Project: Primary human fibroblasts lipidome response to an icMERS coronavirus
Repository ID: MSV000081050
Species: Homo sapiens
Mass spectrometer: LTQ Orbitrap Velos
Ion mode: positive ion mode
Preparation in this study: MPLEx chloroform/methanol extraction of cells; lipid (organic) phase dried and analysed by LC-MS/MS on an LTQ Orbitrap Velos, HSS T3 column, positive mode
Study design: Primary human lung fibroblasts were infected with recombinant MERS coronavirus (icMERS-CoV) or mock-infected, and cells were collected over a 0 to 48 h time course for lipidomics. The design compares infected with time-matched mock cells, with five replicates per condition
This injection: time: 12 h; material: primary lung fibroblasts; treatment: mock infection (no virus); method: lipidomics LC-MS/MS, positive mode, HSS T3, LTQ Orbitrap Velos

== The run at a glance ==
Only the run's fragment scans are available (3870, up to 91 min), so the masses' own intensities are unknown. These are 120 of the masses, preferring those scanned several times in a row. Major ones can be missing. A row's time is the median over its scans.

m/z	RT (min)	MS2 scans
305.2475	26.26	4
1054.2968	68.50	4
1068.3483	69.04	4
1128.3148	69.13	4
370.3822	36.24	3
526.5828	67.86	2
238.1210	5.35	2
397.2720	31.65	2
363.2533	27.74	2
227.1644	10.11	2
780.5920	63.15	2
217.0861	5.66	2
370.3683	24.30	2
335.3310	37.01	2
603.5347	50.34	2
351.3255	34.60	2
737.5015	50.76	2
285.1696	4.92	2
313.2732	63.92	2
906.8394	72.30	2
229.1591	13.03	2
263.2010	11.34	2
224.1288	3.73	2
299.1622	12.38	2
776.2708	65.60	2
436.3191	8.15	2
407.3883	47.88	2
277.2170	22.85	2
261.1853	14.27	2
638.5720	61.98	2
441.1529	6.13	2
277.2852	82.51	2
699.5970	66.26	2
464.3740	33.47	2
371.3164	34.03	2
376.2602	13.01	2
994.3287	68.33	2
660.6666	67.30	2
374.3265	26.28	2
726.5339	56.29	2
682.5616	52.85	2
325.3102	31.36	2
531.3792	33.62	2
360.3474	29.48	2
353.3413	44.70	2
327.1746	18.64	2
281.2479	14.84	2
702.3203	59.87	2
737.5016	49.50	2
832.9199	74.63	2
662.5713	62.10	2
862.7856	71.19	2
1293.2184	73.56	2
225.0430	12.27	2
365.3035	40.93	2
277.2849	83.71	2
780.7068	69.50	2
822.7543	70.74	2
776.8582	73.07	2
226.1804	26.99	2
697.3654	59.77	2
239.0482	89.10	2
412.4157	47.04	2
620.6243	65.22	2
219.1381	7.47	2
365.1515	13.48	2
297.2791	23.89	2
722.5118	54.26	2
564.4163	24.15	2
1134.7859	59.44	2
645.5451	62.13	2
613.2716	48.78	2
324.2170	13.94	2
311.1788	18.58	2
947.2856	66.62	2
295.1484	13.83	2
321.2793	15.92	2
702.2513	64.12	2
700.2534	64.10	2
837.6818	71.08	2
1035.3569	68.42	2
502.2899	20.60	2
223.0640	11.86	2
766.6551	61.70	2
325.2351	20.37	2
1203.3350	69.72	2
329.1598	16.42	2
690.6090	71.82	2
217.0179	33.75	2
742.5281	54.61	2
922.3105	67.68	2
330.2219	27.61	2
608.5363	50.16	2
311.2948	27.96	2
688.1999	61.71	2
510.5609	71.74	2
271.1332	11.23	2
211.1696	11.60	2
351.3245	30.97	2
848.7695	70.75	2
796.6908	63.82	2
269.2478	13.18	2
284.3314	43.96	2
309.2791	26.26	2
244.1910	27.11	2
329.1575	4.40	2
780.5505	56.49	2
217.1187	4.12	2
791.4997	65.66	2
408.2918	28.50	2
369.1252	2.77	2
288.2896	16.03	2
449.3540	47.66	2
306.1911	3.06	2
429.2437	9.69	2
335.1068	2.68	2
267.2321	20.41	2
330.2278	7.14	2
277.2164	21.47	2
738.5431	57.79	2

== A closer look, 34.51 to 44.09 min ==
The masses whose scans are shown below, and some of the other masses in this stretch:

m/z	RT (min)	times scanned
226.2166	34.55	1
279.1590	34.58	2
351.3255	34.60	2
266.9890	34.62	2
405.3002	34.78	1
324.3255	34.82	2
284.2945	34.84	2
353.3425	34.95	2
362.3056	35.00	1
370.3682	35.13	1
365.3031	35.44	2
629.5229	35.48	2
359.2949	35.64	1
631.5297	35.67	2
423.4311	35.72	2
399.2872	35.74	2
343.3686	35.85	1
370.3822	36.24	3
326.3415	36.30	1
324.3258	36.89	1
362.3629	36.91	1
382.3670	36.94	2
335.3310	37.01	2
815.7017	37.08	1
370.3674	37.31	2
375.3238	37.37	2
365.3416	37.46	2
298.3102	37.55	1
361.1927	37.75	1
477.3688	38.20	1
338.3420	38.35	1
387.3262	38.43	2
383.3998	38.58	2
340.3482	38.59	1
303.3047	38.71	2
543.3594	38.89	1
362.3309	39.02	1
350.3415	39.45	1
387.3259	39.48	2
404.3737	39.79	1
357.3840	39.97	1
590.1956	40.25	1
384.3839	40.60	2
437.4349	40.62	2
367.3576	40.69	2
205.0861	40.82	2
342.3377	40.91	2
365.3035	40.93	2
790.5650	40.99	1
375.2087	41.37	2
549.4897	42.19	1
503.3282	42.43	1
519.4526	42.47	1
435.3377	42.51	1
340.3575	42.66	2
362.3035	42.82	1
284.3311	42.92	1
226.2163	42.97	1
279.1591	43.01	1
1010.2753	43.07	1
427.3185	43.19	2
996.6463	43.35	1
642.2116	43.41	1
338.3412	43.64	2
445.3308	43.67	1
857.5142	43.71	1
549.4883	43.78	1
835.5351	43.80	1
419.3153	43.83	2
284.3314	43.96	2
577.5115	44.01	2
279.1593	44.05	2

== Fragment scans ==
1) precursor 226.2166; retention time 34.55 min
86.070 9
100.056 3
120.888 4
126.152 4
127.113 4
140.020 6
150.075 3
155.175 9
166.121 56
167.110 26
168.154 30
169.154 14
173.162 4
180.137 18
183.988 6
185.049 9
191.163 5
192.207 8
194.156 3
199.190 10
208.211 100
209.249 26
Tentative composition C14H28NO+. Much of the strong signal is not assigned to this ion.

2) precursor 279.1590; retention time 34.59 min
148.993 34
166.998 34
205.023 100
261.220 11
The ion is C16H23O4+. This scan alone may not settle the call. Much of the strong signal is not assigned to this ion.

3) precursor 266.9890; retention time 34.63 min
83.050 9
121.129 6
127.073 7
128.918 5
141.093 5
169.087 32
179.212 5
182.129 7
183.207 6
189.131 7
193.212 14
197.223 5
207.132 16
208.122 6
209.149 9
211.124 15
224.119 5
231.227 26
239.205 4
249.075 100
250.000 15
Reads as inorganic or metal-containing ion. This scan alone may not settle the call. Estimated probability 0.78.

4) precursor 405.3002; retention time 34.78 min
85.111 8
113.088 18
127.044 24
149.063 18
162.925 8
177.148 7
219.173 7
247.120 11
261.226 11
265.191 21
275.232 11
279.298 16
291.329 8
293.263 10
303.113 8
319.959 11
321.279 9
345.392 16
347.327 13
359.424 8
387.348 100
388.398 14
Tentative composition C25H41O4+. This scan alone may not settle the call. Much of the strong signal is not assigned to this ion.

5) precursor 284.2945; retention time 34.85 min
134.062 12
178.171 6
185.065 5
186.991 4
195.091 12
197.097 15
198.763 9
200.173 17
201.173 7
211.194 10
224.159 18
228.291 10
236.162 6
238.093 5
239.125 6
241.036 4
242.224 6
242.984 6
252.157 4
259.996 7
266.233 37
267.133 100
Tentative composition C18H38NO+. Much of the strong signal is not assigned to this ion.

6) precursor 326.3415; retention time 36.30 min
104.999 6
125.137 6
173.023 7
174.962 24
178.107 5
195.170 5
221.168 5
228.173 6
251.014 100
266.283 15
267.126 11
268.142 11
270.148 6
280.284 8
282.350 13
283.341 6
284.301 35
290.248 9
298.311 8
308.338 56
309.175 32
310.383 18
Tentative composition C21H44NO+. Much of the strong signal is not assigned to this ion.

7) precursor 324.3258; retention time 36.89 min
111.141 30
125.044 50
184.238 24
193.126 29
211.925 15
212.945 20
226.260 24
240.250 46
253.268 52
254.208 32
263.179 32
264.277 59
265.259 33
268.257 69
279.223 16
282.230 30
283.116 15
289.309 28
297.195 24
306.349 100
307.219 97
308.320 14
No confident formula. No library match.

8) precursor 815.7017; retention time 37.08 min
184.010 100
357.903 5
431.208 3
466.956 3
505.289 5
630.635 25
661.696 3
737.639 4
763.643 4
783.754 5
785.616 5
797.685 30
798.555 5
Tentative composition C47H96N2O6P+.

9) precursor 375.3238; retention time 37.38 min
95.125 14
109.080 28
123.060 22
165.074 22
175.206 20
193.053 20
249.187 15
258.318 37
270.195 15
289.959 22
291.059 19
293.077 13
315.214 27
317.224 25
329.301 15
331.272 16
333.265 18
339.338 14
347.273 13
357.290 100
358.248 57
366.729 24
Tentative composition C23H44NaO2+. Another ion of the same compound would help confirm this. Much of the strong signal is not assigned to this ion.

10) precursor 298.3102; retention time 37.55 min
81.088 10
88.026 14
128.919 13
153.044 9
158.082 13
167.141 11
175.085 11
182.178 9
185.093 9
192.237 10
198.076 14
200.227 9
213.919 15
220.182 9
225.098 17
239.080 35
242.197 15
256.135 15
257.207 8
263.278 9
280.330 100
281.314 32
Tentative composition C19H40NO+. Much of the strong signal is not assigned to this ion.

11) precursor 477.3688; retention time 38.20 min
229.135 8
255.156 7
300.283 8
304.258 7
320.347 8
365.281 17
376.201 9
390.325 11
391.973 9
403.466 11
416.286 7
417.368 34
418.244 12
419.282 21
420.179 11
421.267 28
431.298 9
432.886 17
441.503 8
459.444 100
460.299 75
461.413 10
Tentative composition C28H49N2O4+. Another ion of the same compound would help confirm this. Much of the strong signal is not assigned to this ion.

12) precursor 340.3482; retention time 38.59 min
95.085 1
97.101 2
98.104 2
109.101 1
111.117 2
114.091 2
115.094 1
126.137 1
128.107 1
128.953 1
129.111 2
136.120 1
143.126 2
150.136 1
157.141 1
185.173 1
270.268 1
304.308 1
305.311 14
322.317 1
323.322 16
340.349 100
Mass differences fit NH3 to 323.322, H2O + NH3 to 305.311. By mass alone: 128.107 C7H14NO+, 114.091 C6H12NO+, 111.117 C8H15+, 109.101 C8H13+, 97.101 C7H13+, 95.085 C7H11+. No confident formula. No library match.

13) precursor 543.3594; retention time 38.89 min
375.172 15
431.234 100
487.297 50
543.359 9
Likely formula C33H51O4P ([M+H]+, ion C33H52O4P+). Estimated probability 0.91.
Annotated peaks: 543.359 precursor | 487.297 C29H44O4P+ loss of C4H8 | 431.234 C25H36O4P+ | 375.172 C21H28O4P+

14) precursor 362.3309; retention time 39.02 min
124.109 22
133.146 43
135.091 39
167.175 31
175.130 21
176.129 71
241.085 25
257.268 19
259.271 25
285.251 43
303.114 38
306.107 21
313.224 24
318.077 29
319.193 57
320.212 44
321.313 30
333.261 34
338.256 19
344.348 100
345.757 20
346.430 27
By mass alone: 135.091 C8H11N2+. No confident formula. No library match.

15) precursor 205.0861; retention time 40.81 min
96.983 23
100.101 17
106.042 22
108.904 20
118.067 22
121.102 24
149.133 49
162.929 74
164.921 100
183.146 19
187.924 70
Reads as inorganic or metal-containing ion. This scan alone may not settle the call. Estimated probability 0.78.

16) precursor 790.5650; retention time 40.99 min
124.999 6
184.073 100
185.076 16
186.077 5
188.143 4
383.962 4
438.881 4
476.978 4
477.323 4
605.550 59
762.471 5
Likely formula C42H80NO10P ([M+H]+, ion C42H81NO10P+). Estimated probability 0.88. Likely class: Glycerophospholipids.
Annotated peaks: 605.550 C39H73O4+ | 188.143 C13H18N+ | 184.073 C5H15NO4P+ | 124.999 C2H6O4P+

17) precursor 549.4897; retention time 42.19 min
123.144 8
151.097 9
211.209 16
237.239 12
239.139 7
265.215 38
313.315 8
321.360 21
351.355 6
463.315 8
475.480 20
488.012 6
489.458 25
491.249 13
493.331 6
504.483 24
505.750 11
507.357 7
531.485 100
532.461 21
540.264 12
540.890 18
Tentative composition C35H65O4+. This scan alone may not settle the call.

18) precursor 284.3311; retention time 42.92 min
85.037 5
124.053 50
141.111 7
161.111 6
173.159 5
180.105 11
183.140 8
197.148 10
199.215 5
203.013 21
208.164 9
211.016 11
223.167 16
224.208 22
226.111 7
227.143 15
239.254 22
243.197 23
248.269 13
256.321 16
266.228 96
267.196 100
Tentative composition C19H42N+.

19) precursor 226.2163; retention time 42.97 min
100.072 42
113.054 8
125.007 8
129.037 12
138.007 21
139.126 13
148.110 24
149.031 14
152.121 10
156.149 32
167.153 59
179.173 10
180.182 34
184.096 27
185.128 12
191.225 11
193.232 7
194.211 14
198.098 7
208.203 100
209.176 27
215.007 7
Tentative composition C14H28NO+. Much of the strong signal is not assigned to this ion.

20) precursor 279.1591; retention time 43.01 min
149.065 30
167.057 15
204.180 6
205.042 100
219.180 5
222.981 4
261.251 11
The ion is C16H23O4+. This scan alone may not settle the call. Much of the strong signal is not assigned to this ion.

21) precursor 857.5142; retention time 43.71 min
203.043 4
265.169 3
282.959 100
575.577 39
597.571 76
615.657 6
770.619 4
The ion is C43H79NaO13P+. This scan alone may not settle the call.

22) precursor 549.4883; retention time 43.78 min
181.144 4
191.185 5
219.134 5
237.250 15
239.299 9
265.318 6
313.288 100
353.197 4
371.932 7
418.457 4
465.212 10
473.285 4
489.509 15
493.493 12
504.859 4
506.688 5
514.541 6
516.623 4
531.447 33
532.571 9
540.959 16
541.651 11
The ion is C35H65O4+. This scan alone may not settle the call. Much of the strong signal is not assigned to this ion.

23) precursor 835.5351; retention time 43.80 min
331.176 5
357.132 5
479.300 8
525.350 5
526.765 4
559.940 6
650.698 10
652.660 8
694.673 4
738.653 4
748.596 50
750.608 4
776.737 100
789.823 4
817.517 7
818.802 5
Tentative composition C43H80O13P+. Another ion of the same compound would help confirm this. Much of the strong signal is not assigned to this ion.

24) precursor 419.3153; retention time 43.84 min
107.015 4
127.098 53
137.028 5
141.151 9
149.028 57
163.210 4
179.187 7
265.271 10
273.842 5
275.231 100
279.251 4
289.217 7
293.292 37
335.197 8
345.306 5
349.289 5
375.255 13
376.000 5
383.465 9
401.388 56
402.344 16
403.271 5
Tentative composition C26H43O4+. Much of the strong signal is not assigned to this ion.

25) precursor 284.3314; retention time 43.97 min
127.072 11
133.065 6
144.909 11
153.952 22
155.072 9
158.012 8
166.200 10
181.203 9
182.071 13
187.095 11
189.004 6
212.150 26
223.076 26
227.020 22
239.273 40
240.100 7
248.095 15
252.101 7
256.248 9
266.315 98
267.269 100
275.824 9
Tentative composition C19H42N+. Much of the strong signal is not assigned to this ion.

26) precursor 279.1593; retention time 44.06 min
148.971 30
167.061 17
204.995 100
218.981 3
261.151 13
The ion is C16H23O4+. This scan alone may not settle the call. Much of the strong signal is not assigned to this ion.

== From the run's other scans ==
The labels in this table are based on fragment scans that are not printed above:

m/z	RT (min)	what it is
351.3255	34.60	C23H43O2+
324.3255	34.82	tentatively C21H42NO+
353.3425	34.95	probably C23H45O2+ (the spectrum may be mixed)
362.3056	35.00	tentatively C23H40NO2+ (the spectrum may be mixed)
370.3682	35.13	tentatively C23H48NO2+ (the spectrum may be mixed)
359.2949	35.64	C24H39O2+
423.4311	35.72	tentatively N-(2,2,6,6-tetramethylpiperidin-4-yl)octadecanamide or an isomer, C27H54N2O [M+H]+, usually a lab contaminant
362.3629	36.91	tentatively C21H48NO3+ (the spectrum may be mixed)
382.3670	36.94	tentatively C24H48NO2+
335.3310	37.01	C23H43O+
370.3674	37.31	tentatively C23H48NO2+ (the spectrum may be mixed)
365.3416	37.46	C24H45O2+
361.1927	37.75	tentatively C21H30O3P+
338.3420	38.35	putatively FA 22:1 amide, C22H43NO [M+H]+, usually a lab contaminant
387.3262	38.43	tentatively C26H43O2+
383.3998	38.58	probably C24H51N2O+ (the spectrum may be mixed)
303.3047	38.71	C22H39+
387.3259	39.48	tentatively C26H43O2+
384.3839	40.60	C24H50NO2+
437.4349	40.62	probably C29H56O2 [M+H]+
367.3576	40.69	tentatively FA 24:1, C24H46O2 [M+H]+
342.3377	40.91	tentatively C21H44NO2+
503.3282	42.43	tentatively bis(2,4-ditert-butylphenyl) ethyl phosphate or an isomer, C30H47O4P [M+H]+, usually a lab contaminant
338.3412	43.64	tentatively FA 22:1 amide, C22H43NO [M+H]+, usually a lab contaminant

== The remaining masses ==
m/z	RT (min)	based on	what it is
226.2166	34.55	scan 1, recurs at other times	tentatively C14H28NO+ (the spectrum may be mixed) (perhaps background, or a peak's tail)
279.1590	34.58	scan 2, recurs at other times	probably C16H23O4+ (the spectrum may be mixed) (perhaps background, or a peak's tail)
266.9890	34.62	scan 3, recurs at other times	probably an inorganic or metal-containing ion (perhaps background, or a peak's tail)
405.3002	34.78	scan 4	tentatively C25H41O4+ (the spectrum may be mixed)
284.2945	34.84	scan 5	tentatively C18H38NO+ (the spectrum may be mixed)
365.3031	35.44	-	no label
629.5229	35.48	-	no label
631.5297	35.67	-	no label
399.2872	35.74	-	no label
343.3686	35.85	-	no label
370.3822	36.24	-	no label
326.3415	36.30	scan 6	tentatively C21H44NO+ (the spectrum may be mixed)
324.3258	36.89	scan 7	no label
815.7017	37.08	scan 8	tentatively C47H96N2O6P+
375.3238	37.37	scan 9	tentatively C23H44NaO2+ (the spectrum may be mixed)
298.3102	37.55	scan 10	tentatively C19H40NO+ (the spectrum may be mixed)
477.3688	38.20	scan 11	tentatively C28H49N2O4+ (the spectrum may be mixed)
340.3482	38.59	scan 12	no label
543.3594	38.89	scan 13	probably C33H51O4P [M+H]+
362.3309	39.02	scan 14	no label
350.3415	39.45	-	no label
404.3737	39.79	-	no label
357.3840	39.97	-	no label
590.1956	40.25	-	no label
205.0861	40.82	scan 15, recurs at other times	probably an inorganic or metal-containing ion (perhaps background, or a peak's tail)
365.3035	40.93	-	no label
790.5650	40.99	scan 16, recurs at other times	probably C42H80NO10P [M+H]+ (perhaps background, or a peak's tail)
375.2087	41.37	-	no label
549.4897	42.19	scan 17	tentatively C35H65O4+
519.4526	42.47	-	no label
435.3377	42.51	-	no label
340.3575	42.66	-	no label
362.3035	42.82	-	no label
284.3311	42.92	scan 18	tentatively C19H42N+
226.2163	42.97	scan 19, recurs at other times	tentatively C14H28NO+ (the spectrum may be mixed) (perhaps background, or a peak's tail)
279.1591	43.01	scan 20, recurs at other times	probably C16H23O4+ (the spectrum may be mixed) (perhaps background, or a peak's tail)
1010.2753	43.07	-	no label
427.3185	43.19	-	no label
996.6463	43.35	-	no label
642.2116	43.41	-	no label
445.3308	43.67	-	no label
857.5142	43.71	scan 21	probably C43H79NaO13P+
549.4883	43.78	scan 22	probably C35H65O4+ (the spectrum may be mixed)
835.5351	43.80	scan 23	tentatively C43H80O13P+ (the spectrum may be mixed)
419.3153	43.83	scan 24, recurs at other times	tentatively C26H43O4+ (the spectrum may be mixed) (perhaps background, or a peak's tail)
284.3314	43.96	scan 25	tentatively C19H42N+ (the spectrum may be mixed)
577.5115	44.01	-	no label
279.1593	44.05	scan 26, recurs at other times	probably C16H23O4+ (the spectrum may be mixed) (perhaps background, or a peak's tail)